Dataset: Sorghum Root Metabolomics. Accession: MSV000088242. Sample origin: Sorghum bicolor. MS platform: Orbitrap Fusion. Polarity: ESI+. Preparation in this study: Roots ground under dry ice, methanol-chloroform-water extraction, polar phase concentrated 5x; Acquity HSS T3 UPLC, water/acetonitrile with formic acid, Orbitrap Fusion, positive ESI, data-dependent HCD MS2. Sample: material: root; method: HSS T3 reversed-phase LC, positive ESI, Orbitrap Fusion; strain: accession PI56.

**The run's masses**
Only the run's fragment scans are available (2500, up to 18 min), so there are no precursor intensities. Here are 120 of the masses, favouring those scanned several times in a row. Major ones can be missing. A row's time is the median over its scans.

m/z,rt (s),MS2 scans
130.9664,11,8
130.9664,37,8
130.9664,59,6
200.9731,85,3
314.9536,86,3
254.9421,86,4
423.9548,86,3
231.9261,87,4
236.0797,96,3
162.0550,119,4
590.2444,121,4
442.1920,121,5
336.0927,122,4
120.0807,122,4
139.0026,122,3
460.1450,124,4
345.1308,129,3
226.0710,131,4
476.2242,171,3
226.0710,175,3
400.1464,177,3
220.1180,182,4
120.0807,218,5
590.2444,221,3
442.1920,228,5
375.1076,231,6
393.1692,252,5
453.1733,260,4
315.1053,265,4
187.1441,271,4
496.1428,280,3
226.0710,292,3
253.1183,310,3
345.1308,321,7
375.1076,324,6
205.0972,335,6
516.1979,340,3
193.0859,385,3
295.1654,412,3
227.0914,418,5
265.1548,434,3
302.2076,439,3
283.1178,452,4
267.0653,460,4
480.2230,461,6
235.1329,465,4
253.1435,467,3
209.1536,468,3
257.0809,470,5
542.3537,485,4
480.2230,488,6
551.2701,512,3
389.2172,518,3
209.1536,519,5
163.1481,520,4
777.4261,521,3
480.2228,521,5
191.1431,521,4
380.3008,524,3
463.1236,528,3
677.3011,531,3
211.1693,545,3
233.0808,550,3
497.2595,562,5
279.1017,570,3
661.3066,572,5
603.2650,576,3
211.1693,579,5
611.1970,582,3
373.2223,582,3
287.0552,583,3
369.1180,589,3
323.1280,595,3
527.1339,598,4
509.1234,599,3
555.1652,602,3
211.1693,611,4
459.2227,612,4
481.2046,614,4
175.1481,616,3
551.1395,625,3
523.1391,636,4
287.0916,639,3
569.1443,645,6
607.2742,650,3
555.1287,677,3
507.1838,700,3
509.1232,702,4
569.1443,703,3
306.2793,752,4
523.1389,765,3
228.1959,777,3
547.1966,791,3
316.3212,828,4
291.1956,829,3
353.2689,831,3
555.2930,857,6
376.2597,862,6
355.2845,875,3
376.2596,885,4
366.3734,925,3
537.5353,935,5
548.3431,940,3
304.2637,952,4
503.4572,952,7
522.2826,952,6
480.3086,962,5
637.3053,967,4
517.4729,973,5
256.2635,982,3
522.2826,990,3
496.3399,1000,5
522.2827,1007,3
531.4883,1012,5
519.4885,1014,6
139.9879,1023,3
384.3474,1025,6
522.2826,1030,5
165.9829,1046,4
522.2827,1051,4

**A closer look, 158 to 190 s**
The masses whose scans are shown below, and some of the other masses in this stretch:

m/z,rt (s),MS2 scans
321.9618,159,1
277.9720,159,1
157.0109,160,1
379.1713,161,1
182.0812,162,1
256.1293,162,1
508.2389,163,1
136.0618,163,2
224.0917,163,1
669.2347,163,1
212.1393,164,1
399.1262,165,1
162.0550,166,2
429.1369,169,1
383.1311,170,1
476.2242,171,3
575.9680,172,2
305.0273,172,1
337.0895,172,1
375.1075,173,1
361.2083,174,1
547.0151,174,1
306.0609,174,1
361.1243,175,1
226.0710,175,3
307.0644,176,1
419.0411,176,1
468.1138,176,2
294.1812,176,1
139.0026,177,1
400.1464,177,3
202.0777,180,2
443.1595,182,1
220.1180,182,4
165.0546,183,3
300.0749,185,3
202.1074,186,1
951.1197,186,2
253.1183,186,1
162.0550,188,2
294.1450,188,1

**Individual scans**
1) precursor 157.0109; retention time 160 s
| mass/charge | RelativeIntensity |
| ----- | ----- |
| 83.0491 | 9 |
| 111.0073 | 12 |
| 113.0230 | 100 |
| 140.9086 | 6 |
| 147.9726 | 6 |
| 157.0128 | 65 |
Small ions: 113.0230 C5H5O3+, 111.0073 C5H3O3+.

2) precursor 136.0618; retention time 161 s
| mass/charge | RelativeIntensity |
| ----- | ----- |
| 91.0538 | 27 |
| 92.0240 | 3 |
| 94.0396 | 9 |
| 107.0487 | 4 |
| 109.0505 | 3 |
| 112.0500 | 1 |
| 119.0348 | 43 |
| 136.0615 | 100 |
Ion formula C5H6N5+; adduct and structure open. (p = 1.00). Class: Imidazopyrimidines.
Annotated peaks: 136.0615 = C5H6N5+ (precursor); 119.0348 = C5H3N4+ (loss of NH3); 109.0505 = C4H5N4+ (loss of HCN); 94.0396 = C4H4N3+ (loss of CH2N2); 92.0240 = C4H2N3+ (loss of CH4N2)

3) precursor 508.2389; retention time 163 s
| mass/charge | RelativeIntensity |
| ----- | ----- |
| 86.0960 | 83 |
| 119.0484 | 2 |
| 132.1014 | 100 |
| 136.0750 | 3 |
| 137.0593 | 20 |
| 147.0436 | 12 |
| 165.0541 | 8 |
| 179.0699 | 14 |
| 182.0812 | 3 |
The ion is best explained as C22H38NO12+.
Annotated peaks: 179.0699 = C10H11O3+; 165.0541 = C9H9O3+; 147.0436 = C9H7O2+; 137.0593 = C8H9O2+

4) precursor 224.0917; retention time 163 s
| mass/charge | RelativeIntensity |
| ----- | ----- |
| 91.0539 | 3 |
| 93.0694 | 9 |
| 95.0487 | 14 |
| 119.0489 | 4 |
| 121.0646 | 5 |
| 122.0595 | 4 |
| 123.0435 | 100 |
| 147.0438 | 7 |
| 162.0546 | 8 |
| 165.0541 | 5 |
Ion formula C11H14NO4+; adduct and structure open. (p = 1.00).
Annotated peaks: 165.0541 = C9H9O3+ (loss of C2H5NO); 162.0546 = C9H8NO2+ (loss of C2H6O2); 147.0438 = C9H7O2+ (loss of C2H7NO2); 123.0435 = C7H7O2+ (loss of C4H7NO2); 122.0595 = C7H8NO+ (loss of C4H6O3); 121.0646 = C8H9O+ (loss of C3H5NO3); 119.0489 = C8H7O+ (loss of C3H7NO3); 95.0487 = C6H7O+ (loss of C5H7NO3); 93.0694 = C7H9+ (loss of C4H5NO4)

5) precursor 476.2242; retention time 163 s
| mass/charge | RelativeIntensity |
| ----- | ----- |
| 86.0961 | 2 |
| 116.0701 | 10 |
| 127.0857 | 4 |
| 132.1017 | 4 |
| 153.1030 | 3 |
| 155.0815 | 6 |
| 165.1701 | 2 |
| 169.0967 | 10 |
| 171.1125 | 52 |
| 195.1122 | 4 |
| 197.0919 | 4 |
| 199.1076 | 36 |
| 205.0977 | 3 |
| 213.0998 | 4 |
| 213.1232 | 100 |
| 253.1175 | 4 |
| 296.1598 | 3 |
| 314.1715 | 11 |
Ion C20H34N3O10+, likely [M+H]+ of C20H33N3O10; structure open. (p = 0.99).
Chance of each structure for C20H33N3O10 [M+H]+: CC(OC1OC(CO)C(O)C(O)C1O)C(N)C(=O)N1CCCC1C(=O)N1CCCC1C(=O)O (in silico): 0.16; not listed: 0.84
Annotated peaks: 314.1715 = C16H26O6+•; 253.1175 = C12H17N2O4+; 213.1232 = C10H17N2O3+; 199.1076 = C9H15N2O3+; 197.0919 = C9H13N2O3+; 171.1125 = C8H15N2O2+; 169.0967 = C8H13N2O2+; 155.0815 = C7H11N2O2+; 127.0857 = C6H11N2O+; 116.0701 = C5H10NO2+

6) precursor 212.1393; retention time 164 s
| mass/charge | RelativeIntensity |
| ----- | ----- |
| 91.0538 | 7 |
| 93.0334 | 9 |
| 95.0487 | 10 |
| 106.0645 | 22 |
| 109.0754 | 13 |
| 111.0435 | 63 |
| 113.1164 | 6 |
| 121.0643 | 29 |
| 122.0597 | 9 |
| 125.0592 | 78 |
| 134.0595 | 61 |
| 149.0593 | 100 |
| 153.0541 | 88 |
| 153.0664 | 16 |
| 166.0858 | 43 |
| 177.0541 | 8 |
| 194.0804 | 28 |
Ion formula C10H18N3O2+; adduct and structure open. This ion alone may not settle the call. (p = 0.91).
Annotated peaks: 166.0858 = C9H12NO2+ (loss of CH6N2); 134.0595 = C8H8NO+; 125.0592 = C7H9O2+ (loss of C3H9N3); 122.0597 = C7H8NO+ (loss of C3H10N2O); 121.0643 = C8H9O+ (loss of C2H9N3O); 111.0435 = C6H7O2+ (loss of C4H11N3); 109.0754 = C6H9N2+ (loss of C4H9NO2); 106.0645 = C7H8N+ (loss of C3H10N2O2); 95.0487 = C6H7O+ (loss of C4H11N3O); 93.0334 = C6H5O+ (loss of C4H13N3O); 91.0538 = C7H7+ (loss of C3H11N3O2)

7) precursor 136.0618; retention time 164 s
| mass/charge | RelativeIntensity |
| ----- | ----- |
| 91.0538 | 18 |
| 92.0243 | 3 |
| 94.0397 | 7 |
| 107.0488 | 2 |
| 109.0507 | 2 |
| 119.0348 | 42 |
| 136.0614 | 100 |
Ion formula C5H6N5+; adduct and structure open. (p = 1.00). Class: Imidazopyrimidines.
Annotated peaks: 136.0614 = C5H6N5+ (precursor); 119.0348 = C5H3N4+ (loss of NH3); 109.0507 = C4H5N4+ (loss of HCN); 94.0397 = C4H4N3+ (loss of CH2N2); 92.0243 = C4H2N3+ (loss of CH4N2)

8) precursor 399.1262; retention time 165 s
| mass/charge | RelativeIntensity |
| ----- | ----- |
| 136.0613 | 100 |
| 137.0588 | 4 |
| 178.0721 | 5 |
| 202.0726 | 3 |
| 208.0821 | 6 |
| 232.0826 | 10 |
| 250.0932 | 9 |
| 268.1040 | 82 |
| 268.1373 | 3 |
Formula candidates: C14H19N6O8+ 0.78. If right, neutral C14H18N6O8, [M+H]+. If C14H19N6O8+: assigned ions: 268.1040 C10H14N5O4+, 250.0932 C10H12N5O3+, 232.0826 C10H10N5O2+, 208.0821 C8H10N5O2+, 178.0721 C7H8N5O+, 137.0588 C8H9O2+, 136.0613 C5H6N5+.

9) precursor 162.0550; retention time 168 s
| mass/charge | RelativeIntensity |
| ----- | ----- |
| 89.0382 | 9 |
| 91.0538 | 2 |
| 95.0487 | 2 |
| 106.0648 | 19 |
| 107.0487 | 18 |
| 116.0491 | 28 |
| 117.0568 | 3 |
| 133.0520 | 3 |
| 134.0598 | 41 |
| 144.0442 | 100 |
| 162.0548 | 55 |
Ion C9H8NO2+, likely [M+H]+ of C9H7NO2; structure open. (p = 0.95).
Chance of each structure for C9H7NO2 [M+H]+: Quinoline-4,8-diol, Oc1ccnc2c(O)cccc12: 0.06; quinoline-2,6-diol, Oc1ccc2nc(O)ccc2c1: 0.05; 1,5-isoquinolinediol, O=c1[nH]ccc2c(O)cccc12: 0.04; 4,6-Dihydroxyquinoline, O=c1cc[nH]c2ccc(O)cc12: 0.04; not listed: 0.81
Annotated peaks: 162.0548 = C9H8NO2+ (precursor); 144.0442 = C9H6NO+ (loss of H2O); 134.0598 = C8H8NO+ (loss of CO); 116.0491 = C8H6N+ (loss of CH2O2); 107.0487 = C7H7O+ (loss of C2HNO); 106.0648 = C7H8N+ (loss of C2O2); 89.0382 = C7H5+ (loss of C2H3NO2)

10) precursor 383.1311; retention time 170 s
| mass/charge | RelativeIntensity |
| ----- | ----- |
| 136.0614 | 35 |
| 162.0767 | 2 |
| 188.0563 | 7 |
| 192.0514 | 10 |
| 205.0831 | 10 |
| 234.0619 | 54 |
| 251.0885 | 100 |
Ion C14H19N6O7+, likely [M+H]+ of C14H18N6O7; structure open. (p = 0.99). Class: Purine nucleosides.
Chance of each structure for C14H18N6O7 [M+H]+: NC(=O)CC(Nc1ncnc2c1ncn2C1OC(CO)C(O)C1O)C(=O)O (in silico): 0.20; NC(CC(=O)O)C(=O)Nc1ncnc2c1ncn2C1OC(CO)C(O)C1O: 0.05; not listed: 0.75
Annotated peaks: 251.0885 = C9H11N6O3+ (loss of C5H8O4); 234.0619 = C9H8N5O3+ (loss of C5H11NO4); 205.0831 = C8H9N6O+ (loss of C6H10O6); 192.0514 = C7H6N5O2+ (loss of C7H13NO5); 188.0563 = C8H6N5O+ (loss of C6H13NO6); 136.0614 = C5H6N5+

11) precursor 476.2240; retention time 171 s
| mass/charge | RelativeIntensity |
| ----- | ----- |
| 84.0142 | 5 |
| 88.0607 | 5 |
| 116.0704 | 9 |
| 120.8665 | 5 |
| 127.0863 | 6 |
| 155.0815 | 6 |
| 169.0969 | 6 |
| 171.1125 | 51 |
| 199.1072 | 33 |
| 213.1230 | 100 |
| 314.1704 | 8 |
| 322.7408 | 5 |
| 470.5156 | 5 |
Ion C20H34N3O10+, likely [M+H]+ of C20H33N3O10; structure open. (p = 0.99).
Chance of each structure for C20H33N3O10 [M+H]+: CC(OC1OC(CO)C(O)C(O)C1O)C(N)C(=O)N1CCCC1C(=O)N1CCCC1C(=O)O (in silico): 0.16; not listed: 0.84
Annotated peaks: 314.1704 = C14H24N3O5+ (loss of C6H10O5); 213.1230 = C10H17N2O3+; 199.1072 = C9H15N2O3+; 171.1125 = C8H15N2O2+; 169.0969 = C8H13N2O2+; 155.0815 = C7H11N2O2+; 127.0863 = C6H11N2O+; 116.0704 = C5H10NO2+

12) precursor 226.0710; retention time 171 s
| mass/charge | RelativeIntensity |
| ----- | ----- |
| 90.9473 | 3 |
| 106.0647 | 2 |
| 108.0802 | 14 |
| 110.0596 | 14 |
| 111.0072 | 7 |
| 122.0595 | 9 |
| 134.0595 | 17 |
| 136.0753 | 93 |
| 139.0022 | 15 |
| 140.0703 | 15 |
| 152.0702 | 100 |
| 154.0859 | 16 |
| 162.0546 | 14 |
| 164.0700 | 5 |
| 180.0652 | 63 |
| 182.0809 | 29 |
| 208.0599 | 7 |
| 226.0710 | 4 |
Ion C10H12NO5+, likely [M+H]+ of C10H11NO5; structure open. (p = 0.90).
Annotated peaks: 226.0710 = C10H12NO5+ (precursor); 208.0599 = C10H10NO4+ (loss of H2O); 182.0809 = C9H12NO3+ (loss of CO2); 180.0652 = C9H10NO3+ (loss of CH2O2); 164.0700 = C9H10NO2+ (loss of CH2O3); 162.0546 = C9H8NO2+ (loss of CH2O2 + H2O); 154.0859 = C8H12NO2+ (loss of C2O3); 152.0702 = C8H10NO2+ (loss of C2H2O3); 140.0703 = C7H10NO2+ (loss of C3H2O3); 136.0753 = C8H10NO+ (loss of C2H2O4); 134.0595 = C8H8NO+ (loss of C2H4O4); 122.0595 = C7H8NO+ (loss of C3H4O4); 111.0072 = C5H3O3+ (loss of C5H9NO2); 110.0596 = C6H8NO+ (loss of C4H4O4); 108.0802 = C7H10N+ (loss of C3H2O5)

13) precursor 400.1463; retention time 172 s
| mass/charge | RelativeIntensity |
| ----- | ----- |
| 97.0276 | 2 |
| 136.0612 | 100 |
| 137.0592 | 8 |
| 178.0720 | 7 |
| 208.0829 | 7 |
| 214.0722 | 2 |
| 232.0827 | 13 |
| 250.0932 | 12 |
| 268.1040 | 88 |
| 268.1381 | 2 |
Ion C15H22N5O8+, likely [M+H]+ of C15H21N5O8; structure open. (p = 0.99).
Chance of each structure for C15H21N5O8 [M+H]+: OCC1OC(Nc2ncnc3c2ncn3C2OC(CO)C(O)C2O)C(O)C1O: 0.15; Nc1ncnc2c1ncn2C1OC(COC2OC(CO)C(O)C2O)C(O)C1O: 0.04; not listed: 0.81
Annotated peaks: 268.1040 = C10H14N5O4+ (loss of C5H8O4); 250.0932 = C10H12N5O3+ (loss of C5H10O5); 232.0827 = C10H10N5O2+ (loss of C5H12O6); 208.0829 = C8H10N5O2+ (loss of C7H12O6); 178.0720 = C7H8N5O+; 137.0592 = C8H9O2+; 136.0612 = C5H6N5+

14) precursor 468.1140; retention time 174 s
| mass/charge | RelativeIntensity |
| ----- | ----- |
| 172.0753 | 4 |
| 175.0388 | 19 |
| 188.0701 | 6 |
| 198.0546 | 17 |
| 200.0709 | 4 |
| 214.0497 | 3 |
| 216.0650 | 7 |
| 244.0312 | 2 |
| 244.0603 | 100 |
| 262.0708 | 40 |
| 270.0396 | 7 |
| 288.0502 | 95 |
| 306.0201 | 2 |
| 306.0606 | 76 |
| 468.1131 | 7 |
Ion formula probably C20H22NO12+. (p = 0.60).
Annotated peaks: 468.1131 = C20H22NO12+ (precursor); 306.0606 = C14H12NO7+ (loss of C6H10O5); 288.0502 = C14H10NO6+ (loss of C6H12O6); 270.0396 = C14H8NO5+ (loss of C6H14O7); 262.0708 = C13H12NO5+; 244.0603 = C13H10NO4+; 216.0650 = C12H10NO3+; 200.0709 = C12H10NO2+; 198.0546 = C12H8NO2+; 188.0701 = C11H10NO2+; 175.0388 = C10H7O3+; 172.0753 = C11H10NO+

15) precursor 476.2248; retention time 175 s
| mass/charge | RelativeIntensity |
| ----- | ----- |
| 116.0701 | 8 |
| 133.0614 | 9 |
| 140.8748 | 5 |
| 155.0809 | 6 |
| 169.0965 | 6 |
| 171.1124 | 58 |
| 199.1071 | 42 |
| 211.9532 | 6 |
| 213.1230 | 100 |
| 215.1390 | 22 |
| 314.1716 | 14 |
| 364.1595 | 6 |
Ion C20H34N3O10+, likely [M+H]+ of C20H33N3O10; structure open. (p = 0.98).
Chance of each structure for C20H33N3O10 [M+H]+: CC(OC1OC(CO)C(O)C(O)C1O)C(N)C(=O)N1CCCC1C(=O)N1CCCC1C(=O)O (in silico): 0.16; not listed: 0.84
Annotated peaks: 364.1595 = C15H26NO9+ (loss of C5H8N2O); 314.1716 = C16H26O6+•; 215.1390 = C10H19N2O3+; 213.1230 = C10H17N2O3+; 199.1071 = C9H15N2O3+; 171.1124 = C8H15N2O2+; 169.0965 = C8H13N2O2+; 155.0809 = C7H11N2O2+; 133.0614 = C4H9N2O3+; 116.0701 = C5H10NO2+

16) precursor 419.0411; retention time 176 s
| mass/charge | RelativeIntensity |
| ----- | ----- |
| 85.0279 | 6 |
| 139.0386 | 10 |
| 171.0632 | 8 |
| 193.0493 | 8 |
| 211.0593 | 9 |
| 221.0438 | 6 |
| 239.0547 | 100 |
Small ions: 139.0386 C7H7O3+, 85.0279 C4H5O2+.

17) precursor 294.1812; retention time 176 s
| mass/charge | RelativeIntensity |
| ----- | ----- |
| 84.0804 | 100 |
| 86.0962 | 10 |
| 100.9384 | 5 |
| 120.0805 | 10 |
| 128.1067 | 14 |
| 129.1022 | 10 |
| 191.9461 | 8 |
Ion formula C15H24N3O3+; adduct and structure open. (p = 1.00).
Annotated peaks: 129.1022 = C6H13N2O+ (loss of C9H11NO2); 128.1067 = C7H14NO+ (loss of C8H10N2O2); 120.0805 = C8H10N+ (loss of C7H14N2O3); 86.0962 = C5H12N+; 84.0804 = C5H10N+

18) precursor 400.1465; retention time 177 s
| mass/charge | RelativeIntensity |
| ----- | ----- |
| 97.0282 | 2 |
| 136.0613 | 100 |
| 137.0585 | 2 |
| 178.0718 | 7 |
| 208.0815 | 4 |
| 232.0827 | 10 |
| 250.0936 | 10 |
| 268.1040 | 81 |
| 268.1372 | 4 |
Ion C15H22N5O8+, likely [M+H]+ of C15H21N5O8; structure open. (p = 0.99).
Chance of each structure for C15H21N5O8 [M+H]+: OCC1OC(Nc2ncnc3c2ncn3C2OC(CO)C(O)C2O)C(O)C1O: 0.15; Nc1ncnc2c1ncn2C1OC(COC2OC(CO)C(O)C2O)C(O)C1O: 0.04; not listed: 0.81
Annotated peaks: 268.1040 = C10H14N5O4+ (loss of C5H8O4); 250.0936 = C10H12N5O3+ (loss of C5H10O5); 232.0827 = C10H10N5O2+ (loss of C5H12O6); 178.0718 = C7H8N5O+; 136.0613 = C5H6N5+

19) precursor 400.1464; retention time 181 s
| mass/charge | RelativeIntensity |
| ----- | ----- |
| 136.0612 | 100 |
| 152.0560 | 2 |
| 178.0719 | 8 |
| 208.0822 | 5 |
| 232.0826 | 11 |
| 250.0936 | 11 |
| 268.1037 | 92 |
Ion C15H22N5O8+, likely [M+H]+ of C15H21N5O8; structure open. (p = 0.99).
Chance of each structure for C15H21N5O8 [M+H]+: OCC1OC(Nc2ncnc3c2ncn3C2OC(CO)C(O)C2O)C(O)C1O: 0.15; Nc1ncnc2c1ncn2C1OC(COC2OC(CO)C(O)C2O)C(O)C1O: 0.04; not listed: 0.81
Annotated peaks: 268.1037 = C10H14N5O4+ (loss of C5H8O4); 250.0936 = C10H12N5O3+ (loss of C5H10O5); 232.0826 = C10H10N5O2+ (loss of C5H12O6); 208.0822 = C8H10N5O2+ (loss of C7H12O6); 178.0719 = C7H8N5O+; 136.0612 = C5H6N5+

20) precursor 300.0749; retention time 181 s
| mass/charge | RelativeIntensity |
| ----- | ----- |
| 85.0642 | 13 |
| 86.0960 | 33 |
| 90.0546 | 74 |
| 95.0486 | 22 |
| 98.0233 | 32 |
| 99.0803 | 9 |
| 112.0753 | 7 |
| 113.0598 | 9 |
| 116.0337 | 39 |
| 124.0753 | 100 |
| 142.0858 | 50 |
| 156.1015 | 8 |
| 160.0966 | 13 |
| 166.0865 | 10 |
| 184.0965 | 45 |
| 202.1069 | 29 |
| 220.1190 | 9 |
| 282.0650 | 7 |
Ion C9H18NO8S+, likely [M+H]+ of C9H17NO8S; structure open. (p = 0.99).
Chance of each structure for C9H17NO8S [M+H]+: CC(C)(COS(=O)(=O)O)C(O)C(=O)NCCC(=O)O (in silico): 0.14; CC(C)(CO)C(OS(=O)(=O)O)C(=O)NCCC(=O)O (in silico): 0.04; CC(C)(CO)C(O)C(=O)NCCC(=O)OS(=O)(=O)O: 0.03; not listed: 0.79
Annotated peaks: 202.1069 = C9H16NO4+ (loss of H2O4S); 160.0966 = C7H14NO3+ (loss of C2H4O5S); 156.1015 = C8H14NO2+ (loss of CH4O6S); 142.0858 = C7H12NO2+ (loss of C2H6O6S); 124.0753 = C7H10NO+; 116.0337 = C4H6NO3+ (loss of C5H12O5S); 113.0598 = C6H9O2+ (loss of C3H9NO6S); 112.0753 = C6H10NO+ (loss of C3H8O7S); 99.0803 = C6H11O+; 98.0233 = C4H4NO2+; 95.0486 = C6H7O+; 90.0546 = C3H8NO2+; 86.0960 = C5H12N+; 85.0642 = C5H9O+

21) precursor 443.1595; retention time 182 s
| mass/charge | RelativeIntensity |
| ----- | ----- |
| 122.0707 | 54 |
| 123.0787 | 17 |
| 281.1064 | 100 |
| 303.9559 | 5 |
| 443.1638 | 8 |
Ion formula probably C18H27N4O7S+. (p = 0.67).
Chance of each structure for C18H26N4O7S [M+H]+: Cc1ncc(Cn2c(C)c(CCOC3OC(CO)C(O)C(O)C3O)sc2=O)c(N)n1 (in silico): 0.17; not listed: 0.83
Annotated peaks: 281.1064 = C12H17N4O2S+ (loss of C6H10O5); 123.0787 = C6H9N3+•; 122.0707 = C6H8N3+

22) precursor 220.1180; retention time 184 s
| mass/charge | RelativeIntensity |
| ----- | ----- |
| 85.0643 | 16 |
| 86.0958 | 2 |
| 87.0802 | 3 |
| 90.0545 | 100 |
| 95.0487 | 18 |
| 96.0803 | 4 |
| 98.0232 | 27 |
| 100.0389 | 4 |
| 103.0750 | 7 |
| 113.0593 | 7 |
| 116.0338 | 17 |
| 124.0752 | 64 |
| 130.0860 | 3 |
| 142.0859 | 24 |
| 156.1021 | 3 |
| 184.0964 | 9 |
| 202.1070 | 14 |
[M+H]+ of pantothenic acid (C9H17NO5); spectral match. CC(C)(CO)C(O)C(=O)NCCC(=O)O.
Annotated peaks: 202.1070 = C9H16NO4+ (loss of H2O); 184.0964 = C9H14NO3+ (loss of 2 H2O); 142.0859 = C7H12NO2+ (loss of C2H6O3); 124.0752 = C7H10NO+; 116.0338 = C4H6NO3+ (loss of C5H12O2); 98.0232 = C4H4NO2+; 95.0487 = C6H7O+; 90.0545 = C3H8NO2+ (loss of C6H10O3); 85.0643 = C5H9O+ (loss of C4H9NO4)

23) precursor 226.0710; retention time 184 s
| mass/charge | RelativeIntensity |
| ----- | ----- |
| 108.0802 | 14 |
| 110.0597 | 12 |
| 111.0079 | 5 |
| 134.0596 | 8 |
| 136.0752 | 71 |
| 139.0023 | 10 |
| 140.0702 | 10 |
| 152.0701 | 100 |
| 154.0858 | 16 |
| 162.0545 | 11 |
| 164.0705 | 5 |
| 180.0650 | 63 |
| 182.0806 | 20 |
Ion C10H12NO5+, likely [M+H]+ of C10H11NO5; structure open. (p = 0.90).
Annotated peaks: 182.0806 = C9H12NO3+ (loss of CO2); 180.0650 = C9H10NO3+ (loss of CH2O2); 164.0705 = C9H10NO2+ (loss of CH2O3); 162.0545 = C9H8NO2+ (loss of CH2O2 + H2O); 154.0858 = C8H12NO2+ (loss of C2O3); 152.0701 = C8H10NO2+ (loss of C2H2O3); 140.0702 = C7H10NO2+ (loss of C3H2O3); 136.0752 = C8H10NO+ (loss of C2H2O4); 134.0596 = C8H8NO+ (loss of C2H4O4); 111.0079 = C5H3O3+ (loss of C5H9NO2); 110.0597 = C6H8NO+ (loss of C4H4O4); 108.0802 = C7H10N+ (loss of C3H2O5)

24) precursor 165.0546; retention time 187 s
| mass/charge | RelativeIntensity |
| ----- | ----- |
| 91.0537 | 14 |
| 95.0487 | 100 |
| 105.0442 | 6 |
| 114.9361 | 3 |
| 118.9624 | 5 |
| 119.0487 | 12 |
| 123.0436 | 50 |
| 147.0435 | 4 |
Ion formula C9H9O3+; adduct and structure open. (p = 1.00).
Annotated peaks: 147.0435 = C9H7O2+ (loss of H2O); 123.0436 = C7H7O2+ (loss of C2H2O); 119.0487 = C8H7O+ (loss of CH2O2); 95.0487 = C6H7O+ (loss of C3H2O2); 91.0537 = C7H7+ (loss of C2H2O3)

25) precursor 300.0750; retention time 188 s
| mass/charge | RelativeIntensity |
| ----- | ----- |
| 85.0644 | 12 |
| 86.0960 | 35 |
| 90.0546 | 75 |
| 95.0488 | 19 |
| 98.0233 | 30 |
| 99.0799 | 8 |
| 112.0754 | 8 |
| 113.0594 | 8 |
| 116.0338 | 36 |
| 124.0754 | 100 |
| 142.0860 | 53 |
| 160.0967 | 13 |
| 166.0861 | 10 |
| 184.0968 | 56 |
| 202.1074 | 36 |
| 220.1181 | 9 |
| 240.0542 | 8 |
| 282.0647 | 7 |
Ion C9H18NO8S+, likely [M+H]+ of C9H17NO8S; structure open. (p = 0.99).
Chance of each structure for C9H17NO8S [M+H]+: CC(C)(COS(=O)(=O)O)C(O)C(=O)NCCC(=O)O (in silico): 0.14; CC(C)(CO)C(OS(=O)(=O)O)C(=O)NCCC(=O)O (in silico): 0.04; CC(C)(CO)C(O)C(=O)NCCC(=O)OS(=O)(=O)O: 0.03; not listed: 0.79
Annotated peaks: 220.1181 = C9H18NO5+ (loss of SO3); 202.1074 = C9H16NO4+ (loss of H2O4S); 160.0967 = C7H14NO3+ (loss of C2H4O5S); 142.0860 = C7H12NO2+ (loss of C2H6O6S); 124.0754 = C7H10NO+; 116.0338 = C4H6NO3+ (loss of C5H12O5S); 113.0594 = C6H9O2+ (loss of C3H9NO6S); 112.0754 = C6H10NO+ (loss of C3H8O7S); 99.0799 = C6H11O+; 98.0233 = C4H4NO2+; 95.0488 = C6H7O+; 90.0546 = C3H8NO2+; 86.0960 = C5H12N+; 85.0644 = C5H9O+

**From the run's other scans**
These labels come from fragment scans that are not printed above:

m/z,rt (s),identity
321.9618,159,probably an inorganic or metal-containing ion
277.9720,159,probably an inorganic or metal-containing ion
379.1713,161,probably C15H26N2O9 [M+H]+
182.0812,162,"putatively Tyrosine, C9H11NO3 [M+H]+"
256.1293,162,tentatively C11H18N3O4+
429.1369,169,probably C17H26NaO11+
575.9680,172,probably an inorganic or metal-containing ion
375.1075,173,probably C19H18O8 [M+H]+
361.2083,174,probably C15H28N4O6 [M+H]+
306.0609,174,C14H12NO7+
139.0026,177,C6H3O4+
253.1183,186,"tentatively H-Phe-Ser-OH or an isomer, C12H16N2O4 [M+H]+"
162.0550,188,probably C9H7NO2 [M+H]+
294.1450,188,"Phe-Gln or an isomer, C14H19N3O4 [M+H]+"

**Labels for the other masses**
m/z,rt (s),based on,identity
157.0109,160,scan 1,not assigned
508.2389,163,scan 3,C22H38NO12+
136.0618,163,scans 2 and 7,C5H6N5+
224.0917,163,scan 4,C11H14NO4+
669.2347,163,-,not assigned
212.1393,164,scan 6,probably C10H18N3O2+
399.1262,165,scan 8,not assigned
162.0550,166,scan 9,probably C9H7NO2 [M+H]+
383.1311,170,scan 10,probably C14H18N6O7 [M+H]+
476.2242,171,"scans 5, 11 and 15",probably C20H33N3O10 [M+H]+
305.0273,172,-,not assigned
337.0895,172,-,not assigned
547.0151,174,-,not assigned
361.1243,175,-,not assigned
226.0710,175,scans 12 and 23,probably C10H11NO5 [M+H]+
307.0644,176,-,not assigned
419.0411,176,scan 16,not assigned
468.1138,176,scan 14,tentatively C20H22NO12+
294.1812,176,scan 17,C15H24N3O3+
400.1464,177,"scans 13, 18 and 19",probably C15H21N5O8 [M+H]+
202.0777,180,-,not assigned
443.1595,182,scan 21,tentatively C18H27N4O7S+
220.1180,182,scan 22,"putatively pantothenic acid, C9H17NO5 [M+H]+"
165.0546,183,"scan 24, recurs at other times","C9H9O3+ (perhaps background, or a peak's tail)"
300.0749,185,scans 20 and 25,probably C9H17NO8S [M+H]+
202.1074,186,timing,probably [M+H-H2O]+ of the molecule that gives 220.1180 (putatively pantothenic acid)
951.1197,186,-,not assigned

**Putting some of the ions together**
- At 182 s, 2 masses probably come from one molecule, putatively pantothenic acid (C9H17NO5): 220.1180 [M+H]+ and 202.1074 [M+H-H2O]+.